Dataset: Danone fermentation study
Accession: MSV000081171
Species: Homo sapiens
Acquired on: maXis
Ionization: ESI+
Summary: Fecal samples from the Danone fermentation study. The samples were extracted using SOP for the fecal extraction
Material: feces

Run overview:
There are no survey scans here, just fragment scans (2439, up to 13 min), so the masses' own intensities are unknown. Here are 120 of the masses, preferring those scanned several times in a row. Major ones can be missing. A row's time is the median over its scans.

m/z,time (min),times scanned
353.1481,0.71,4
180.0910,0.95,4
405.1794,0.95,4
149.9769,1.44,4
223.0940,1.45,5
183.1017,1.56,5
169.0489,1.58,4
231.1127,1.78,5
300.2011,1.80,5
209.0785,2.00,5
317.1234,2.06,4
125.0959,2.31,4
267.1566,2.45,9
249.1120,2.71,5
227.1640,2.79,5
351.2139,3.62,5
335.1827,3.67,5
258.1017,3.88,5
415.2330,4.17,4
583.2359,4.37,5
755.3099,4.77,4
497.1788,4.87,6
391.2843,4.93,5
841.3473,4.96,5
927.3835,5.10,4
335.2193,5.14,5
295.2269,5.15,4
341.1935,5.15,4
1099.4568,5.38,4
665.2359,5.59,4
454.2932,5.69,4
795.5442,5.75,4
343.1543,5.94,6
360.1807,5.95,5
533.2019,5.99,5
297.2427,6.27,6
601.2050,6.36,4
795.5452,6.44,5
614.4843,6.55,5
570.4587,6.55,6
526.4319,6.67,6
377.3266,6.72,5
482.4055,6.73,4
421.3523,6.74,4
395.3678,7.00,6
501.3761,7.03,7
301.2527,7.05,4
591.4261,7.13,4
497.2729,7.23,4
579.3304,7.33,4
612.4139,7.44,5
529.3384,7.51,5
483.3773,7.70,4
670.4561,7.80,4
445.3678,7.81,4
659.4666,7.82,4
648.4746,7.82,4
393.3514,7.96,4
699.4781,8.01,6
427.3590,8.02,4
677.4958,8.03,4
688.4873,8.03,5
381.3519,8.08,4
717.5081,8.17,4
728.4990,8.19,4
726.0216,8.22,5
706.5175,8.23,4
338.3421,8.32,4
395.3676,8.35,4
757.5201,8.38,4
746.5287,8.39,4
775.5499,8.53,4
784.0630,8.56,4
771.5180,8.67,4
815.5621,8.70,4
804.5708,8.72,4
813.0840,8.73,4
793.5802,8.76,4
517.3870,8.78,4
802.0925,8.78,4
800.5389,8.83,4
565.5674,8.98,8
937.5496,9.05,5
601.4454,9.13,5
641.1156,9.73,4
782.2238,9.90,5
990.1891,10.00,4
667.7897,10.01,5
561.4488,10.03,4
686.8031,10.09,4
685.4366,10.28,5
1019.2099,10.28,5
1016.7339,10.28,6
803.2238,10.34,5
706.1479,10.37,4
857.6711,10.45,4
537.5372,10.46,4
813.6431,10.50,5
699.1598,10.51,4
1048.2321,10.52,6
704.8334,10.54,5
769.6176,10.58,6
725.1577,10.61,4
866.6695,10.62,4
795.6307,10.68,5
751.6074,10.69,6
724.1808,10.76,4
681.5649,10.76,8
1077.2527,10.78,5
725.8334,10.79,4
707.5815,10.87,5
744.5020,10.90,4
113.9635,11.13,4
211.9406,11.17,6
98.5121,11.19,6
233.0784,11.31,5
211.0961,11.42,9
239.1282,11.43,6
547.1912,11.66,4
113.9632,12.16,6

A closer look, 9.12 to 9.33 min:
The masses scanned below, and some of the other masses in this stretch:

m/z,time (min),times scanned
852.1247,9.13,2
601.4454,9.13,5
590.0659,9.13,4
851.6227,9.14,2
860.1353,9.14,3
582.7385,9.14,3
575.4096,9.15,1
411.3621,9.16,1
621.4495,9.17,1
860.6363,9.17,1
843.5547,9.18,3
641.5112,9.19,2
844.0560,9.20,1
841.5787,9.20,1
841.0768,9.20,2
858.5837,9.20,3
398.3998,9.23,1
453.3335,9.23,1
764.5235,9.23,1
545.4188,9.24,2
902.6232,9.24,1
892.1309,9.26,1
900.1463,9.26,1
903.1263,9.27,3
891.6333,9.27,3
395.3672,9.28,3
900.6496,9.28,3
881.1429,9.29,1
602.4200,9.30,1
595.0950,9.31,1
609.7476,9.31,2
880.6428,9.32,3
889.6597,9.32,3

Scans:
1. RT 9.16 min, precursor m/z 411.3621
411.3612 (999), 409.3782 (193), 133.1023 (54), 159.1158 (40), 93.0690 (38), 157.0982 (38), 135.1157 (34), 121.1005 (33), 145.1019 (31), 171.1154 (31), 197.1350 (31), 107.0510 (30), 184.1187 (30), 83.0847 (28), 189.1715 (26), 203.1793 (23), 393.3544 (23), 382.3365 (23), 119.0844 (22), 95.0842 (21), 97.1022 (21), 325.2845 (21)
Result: Ion formula probably C29H47O+.

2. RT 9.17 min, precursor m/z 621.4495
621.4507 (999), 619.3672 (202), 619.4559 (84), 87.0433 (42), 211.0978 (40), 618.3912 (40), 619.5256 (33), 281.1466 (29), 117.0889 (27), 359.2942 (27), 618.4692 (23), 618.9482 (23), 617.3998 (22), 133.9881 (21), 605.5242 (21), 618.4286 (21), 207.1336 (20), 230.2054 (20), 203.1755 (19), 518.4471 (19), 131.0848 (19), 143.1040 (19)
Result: Ion formula probably C38H62NaO5+. Another ion of the same compound would help confirm this.

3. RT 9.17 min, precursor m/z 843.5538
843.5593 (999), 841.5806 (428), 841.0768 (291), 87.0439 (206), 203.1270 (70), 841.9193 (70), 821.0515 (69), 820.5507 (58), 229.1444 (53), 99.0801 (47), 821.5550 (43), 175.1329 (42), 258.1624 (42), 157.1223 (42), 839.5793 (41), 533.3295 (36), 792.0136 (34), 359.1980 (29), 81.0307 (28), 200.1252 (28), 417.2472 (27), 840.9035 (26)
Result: Low-mass fragments fit 87.0439 C4H7O2+. Formula: undetermined. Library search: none.

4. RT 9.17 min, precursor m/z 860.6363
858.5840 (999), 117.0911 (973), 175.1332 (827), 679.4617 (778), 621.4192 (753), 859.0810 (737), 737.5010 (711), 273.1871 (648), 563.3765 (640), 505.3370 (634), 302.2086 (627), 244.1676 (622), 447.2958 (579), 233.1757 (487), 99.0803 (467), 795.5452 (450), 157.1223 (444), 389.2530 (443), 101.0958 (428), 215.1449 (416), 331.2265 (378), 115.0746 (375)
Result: Low-mass fragments fit 117.0911 C6H13O2+. Formula: undetermined. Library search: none.

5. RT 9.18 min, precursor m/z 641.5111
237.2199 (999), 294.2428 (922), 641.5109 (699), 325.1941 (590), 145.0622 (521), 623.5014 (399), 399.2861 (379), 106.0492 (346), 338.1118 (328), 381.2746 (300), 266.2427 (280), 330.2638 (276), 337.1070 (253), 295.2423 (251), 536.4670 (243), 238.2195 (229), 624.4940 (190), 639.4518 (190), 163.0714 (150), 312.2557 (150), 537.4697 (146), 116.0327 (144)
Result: Ion C36H69N2O7+, likely [M+H]+ of C36H68N2O7; structure open. Estimated probability 0.95. Class: Carboxylic acids and derivatives.
Structure candidates for C36H68N2O7 [M+H]+, most likely first: 0.14 Topostin D (D640), CCCCCCCCCCCCCC(CC(=O)NCC(=O)NC(CO)C(=O)O)OC(=O)CCCCCCCCCCCC(C)C; 0.14 CC(C)CCCCCCCCCCCC(=O)OC(CCCCCCCCCCC(C)C)CC(=O)NCC(=O)NC(CO)C(=O)O; 0.04 NAGlySer 15:0/16:0, CCCCCCCCCCCCCCC(=O)OC(CCCCCCCC)CCCCCCC(=O)NCC(=O)NC(CO)C(=O)O; 0.68 something else
Peaks: m/z 106.0492 C3H8NO3+; m/z 163.0714 C5H11N2O4+; m/z 237.2199 C16H29O+; m/z 294.2428 C18H32NO2+; m/z 295.2423 C22H31+; m/z 312.2557 C21H32N2+•; m/z 325.1941 C25H25+; m/z 330.2638 C18H36NO4+; m/z 381.2746 C21H37N2O4+; m/z 399.2861 C21H39N2O5+; m/z 536.4670 C33H62NO4+ (loss of C3H7NO3); m/z 623.5014 C36H67N2O6+ (loss of H2O); m/z 641.5109 C36H69N2O7+ precursor

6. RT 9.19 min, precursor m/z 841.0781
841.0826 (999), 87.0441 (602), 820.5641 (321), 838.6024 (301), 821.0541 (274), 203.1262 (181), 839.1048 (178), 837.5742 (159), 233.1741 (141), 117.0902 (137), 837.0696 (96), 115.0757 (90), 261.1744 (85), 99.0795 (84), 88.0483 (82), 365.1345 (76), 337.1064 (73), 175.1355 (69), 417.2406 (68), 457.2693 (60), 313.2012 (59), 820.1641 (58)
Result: Low-mass fragments fit 115.0757 C6H11O2+, 87.0441 C4H7O2+. Formula: undetermined. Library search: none.

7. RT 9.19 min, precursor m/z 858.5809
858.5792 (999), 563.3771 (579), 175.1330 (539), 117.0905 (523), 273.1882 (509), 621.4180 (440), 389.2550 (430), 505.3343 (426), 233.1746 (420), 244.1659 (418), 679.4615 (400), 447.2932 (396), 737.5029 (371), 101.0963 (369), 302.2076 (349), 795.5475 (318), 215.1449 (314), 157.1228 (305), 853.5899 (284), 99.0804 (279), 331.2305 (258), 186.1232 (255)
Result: Low-mass fragments fit 157.1228 C9H17O2+, 101.0963 C6H13O+. Formula: undetermined. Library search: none.

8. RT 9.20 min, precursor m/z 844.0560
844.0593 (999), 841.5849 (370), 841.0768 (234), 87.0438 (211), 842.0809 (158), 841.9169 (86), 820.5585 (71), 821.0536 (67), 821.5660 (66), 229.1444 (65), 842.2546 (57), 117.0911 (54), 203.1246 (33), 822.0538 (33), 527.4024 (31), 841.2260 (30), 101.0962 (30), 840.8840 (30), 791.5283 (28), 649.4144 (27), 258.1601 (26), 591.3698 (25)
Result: Low-mass fragments fit 117.0911 C6H13O2+, 101.0962 C6H13O+, 87.0438 C4H7O2+. Formula: undetermined. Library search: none.

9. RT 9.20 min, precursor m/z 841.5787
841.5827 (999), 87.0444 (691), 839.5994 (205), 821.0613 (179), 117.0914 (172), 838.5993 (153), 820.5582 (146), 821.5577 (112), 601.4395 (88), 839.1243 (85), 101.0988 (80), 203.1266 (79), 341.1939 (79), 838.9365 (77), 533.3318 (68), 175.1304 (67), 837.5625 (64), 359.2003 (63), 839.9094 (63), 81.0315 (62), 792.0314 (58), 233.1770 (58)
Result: Low-mass fragments fit 117.0914 C6H13O2+, 87.0444 C4H7O2+. Formula: undetermined. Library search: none.

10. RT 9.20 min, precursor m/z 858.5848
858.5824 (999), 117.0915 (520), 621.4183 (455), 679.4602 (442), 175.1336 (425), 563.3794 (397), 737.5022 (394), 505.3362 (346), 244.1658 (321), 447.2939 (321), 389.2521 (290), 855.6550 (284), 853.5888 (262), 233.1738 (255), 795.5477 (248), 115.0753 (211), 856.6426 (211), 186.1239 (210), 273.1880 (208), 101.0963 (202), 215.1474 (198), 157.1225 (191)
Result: Low-mass fragments fit 157.1225 C9H17O2+, 117.0915 C6H13O2+, 101.0963 C6H13O+. Formula: undetermined. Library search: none.

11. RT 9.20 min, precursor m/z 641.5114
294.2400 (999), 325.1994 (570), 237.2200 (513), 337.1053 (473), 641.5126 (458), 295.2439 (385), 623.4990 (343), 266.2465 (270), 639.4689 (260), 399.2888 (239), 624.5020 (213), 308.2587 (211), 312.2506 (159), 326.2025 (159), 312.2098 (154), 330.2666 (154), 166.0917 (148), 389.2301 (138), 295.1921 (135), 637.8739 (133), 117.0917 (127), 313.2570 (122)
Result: Composition C36H69N2O7+; not identified further. This scan alone may not settle the call.

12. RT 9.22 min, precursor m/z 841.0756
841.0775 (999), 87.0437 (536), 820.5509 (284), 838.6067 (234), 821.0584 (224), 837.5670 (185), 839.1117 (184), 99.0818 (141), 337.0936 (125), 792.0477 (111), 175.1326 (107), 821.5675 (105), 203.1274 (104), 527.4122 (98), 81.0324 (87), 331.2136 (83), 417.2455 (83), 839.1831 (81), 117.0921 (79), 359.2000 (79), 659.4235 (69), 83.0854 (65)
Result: Low-mass fragments fit 87.0437 C4H7O2+, 83.0854 C6H11+. Formula: undetermined. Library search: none.

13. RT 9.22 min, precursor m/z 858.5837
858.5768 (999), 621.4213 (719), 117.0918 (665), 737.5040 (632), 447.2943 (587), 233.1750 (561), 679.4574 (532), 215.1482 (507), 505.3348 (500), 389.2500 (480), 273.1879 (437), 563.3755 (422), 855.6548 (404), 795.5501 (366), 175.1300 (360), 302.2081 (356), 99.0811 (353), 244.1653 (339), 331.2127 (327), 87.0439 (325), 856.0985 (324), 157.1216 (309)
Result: Low-mass fragments fit 117.0918 C6H13O2+, 99.0811 C6H11O+, 87.0439 C4H7O2+. Formula: undetermined. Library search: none.

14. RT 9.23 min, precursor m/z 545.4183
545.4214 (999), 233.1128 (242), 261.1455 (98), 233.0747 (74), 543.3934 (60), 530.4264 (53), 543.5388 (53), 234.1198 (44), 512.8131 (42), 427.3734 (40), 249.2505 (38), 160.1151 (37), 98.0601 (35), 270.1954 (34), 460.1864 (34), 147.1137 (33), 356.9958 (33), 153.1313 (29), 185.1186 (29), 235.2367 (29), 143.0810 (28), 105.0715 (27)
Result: Ion formula probably C34H57O5+. This scan alone may not settle the call.

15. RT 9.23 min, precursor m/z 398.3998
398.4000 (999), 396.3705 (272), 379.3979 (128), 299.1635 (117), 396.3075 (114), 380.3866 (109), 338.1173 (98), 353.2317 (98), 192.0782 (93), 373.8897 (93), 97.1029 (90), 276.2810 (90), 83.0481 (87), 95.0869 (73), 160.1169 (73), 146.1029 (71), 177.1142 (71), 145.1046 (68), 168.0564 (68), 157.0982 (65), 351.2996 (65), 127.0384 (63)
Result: Ion formula probably C25H52NO2+.

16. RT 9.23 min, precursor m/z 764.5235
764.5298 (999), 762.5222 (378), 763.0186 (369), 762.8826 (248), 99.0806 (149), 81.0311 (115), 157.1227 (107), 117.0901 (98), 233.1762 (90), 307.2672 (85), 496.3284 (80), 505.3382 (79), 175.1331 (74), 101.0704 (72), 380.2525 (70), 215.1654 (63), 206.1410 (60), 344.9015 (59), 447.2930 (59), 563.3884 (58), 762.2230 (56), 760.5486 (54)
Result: Low-mass fragments fit 157.1227 C9H17O2+, 101.0704 C4H9N2O+, 99.0806 C6H11O+. Formula: undetermined. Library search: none.

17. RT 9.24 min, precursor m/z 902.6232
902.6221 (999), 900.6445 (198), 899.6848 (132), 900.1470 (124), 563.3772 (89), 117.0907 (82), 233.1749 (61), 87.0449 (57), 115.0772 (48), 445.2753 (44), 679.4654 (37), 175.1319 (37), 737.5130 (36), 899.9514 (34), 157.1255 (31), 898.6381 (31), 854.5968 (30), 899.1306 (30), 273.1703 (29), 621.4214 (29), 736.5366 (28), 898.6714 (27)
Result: Low-mass fragments fit 87.0449 C4H7O2+. Formula: undetermined. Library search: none.

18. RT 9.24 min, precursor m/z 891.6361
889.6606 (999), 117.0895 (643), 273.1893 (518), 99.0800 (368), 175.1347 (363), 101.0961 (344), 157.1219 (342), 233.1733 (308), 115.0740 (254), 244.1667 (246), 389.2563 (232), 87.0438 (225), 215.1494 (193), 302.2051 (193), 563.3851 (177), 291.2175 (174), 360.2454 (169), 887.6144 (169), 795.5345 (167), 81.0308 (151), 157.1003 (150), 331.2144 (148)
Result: Low-mass fragments fit 157.1003 C12H13+, 87.0438 C4H7O2+. Formula: undetermined. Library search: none.

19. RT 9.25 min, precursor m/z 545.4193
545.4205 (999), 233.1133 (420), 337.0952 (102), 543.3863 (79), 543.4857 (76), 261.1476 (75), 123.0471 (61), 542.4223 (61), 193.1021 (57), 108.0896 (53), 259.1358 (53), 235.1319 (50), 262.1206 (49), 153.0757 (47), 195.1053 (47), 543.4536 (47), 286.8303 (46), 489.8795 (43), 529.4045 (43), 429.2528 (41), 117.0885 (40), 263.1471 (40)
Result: Ion formula probably C34H57O5+.

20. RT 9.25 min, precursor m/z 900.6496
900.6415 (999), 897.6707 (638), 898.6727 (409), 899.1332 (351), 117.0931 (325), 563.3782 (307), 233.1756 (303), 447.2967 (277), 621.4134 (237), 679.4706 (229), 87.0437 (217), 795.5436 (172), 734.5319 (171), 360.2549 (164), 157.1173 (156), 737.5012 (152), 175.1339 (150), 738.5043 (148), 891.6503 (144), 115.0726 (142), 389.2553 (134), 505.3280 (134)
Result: Low-mass fragments fit 87.0437 C4H7O2+. Formula: undetermined. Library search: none.

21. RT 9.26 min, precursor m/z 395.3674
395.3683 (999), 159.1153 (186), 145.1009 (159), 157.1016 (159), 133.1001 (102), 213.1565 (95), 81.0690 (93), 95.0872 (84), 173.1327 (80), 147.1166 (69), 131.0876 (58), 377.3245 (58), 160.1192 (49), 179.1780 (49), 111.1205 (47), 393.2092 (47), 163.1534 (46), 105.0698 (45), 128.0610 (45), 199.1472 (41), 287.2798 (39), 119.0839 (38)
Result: Ion formula probably C29H47+. This scan alone may not settle the call.

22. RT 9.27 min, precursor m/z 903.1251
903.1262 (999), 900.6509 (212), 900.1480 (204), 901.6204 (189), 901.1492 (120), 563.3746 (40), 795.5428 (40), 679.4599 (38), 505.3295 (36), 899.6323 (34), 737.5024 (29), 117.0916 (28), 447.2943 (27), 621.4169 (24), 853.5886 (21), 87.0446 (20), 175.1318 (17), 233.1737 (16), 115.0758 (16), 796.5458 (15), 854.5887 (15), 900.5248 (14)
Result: Low-mass fragments fit 117.0916 C6H13O2+, 115.0758 C6H11O2+, 87.0446 C4H7O2+. Formula: undetermined. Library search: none.

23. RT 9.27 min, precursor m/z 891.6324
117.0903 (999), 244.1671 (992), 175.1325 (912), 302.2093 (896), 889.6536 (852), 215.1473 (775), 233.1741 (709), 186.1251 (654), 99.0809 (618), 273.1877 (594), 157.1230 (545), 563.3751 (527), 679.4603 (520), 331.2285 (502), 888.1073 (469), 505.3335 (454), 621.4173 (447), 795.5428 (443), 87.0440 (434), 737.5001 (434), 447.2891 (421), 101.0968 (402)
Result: Low-mass fragments fit 157.1230 C9H17O2+, 101.0968 C6H13O+, 99.0809 C6H11O+, 87.0440 C4H7O2+. Formula: undetermined. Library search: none.

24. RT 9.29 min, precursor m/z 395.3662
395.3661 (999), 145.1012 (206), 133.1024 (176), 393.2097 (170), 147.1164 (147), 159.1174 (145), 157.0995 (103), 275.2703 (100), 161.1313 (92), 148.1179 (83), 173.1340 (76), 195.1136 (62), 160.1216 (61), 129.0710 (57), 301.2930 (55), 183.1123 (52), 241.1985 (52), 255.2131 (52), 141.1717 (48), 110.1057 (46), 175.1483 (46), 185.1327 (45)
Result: Ion formula probably C29H47+.

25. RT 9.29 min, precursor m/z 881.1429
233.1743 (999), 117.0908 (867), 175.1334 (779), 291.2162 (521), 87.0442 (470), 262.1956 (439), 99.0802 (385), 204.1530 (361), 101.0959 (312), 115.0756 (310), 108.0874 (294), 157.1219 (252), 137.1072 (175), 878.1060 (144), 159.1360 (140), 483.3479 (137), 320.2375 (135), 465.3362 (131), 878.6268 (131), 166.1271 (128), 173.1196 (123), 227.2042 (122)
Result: Low-mass fragments fit 137.1072 C8H13N2+, 115.0756 C6H11O2+, 87.0442 C4H7O2+. Formula: undetermined. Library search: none.

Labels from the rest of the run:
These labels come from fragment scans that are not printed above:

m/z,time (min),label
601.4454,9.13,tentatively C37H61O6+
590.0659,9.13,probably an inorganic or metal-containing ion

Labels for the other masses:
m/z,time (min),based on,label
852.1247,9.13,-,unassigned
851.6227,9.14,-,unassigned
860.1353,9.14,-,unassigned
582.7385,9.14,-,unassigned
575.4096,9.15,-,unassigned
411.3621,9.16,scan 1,tentatively C29H47O+
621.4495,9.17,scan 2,tentatively C38H62NaO5+
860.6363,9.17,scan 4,unassigned
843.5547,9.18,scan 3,unassigned
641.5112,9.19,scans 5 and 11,probably C36H68N2O7 [M+H]+
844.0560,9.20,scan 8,unassigned
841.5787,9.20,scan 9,unassigned
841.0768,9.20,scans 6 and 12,unassigned
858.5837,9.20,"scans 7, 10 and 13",unassigned
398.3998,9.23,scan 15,tentatively C25H52NO2+
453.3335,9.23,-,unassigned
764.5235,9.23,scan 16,unassigned
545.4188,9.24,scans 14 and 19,tentatively C34H57O5+
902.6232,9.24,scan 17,unassigned
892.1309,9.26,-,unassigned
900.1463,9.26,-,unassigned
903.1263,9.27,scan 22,unassigned
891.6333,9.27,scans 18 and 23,unassigned
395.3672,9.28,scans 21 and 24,tentatively C29H47+
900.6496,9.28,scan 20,unassigned
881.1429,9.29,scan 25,unassigned
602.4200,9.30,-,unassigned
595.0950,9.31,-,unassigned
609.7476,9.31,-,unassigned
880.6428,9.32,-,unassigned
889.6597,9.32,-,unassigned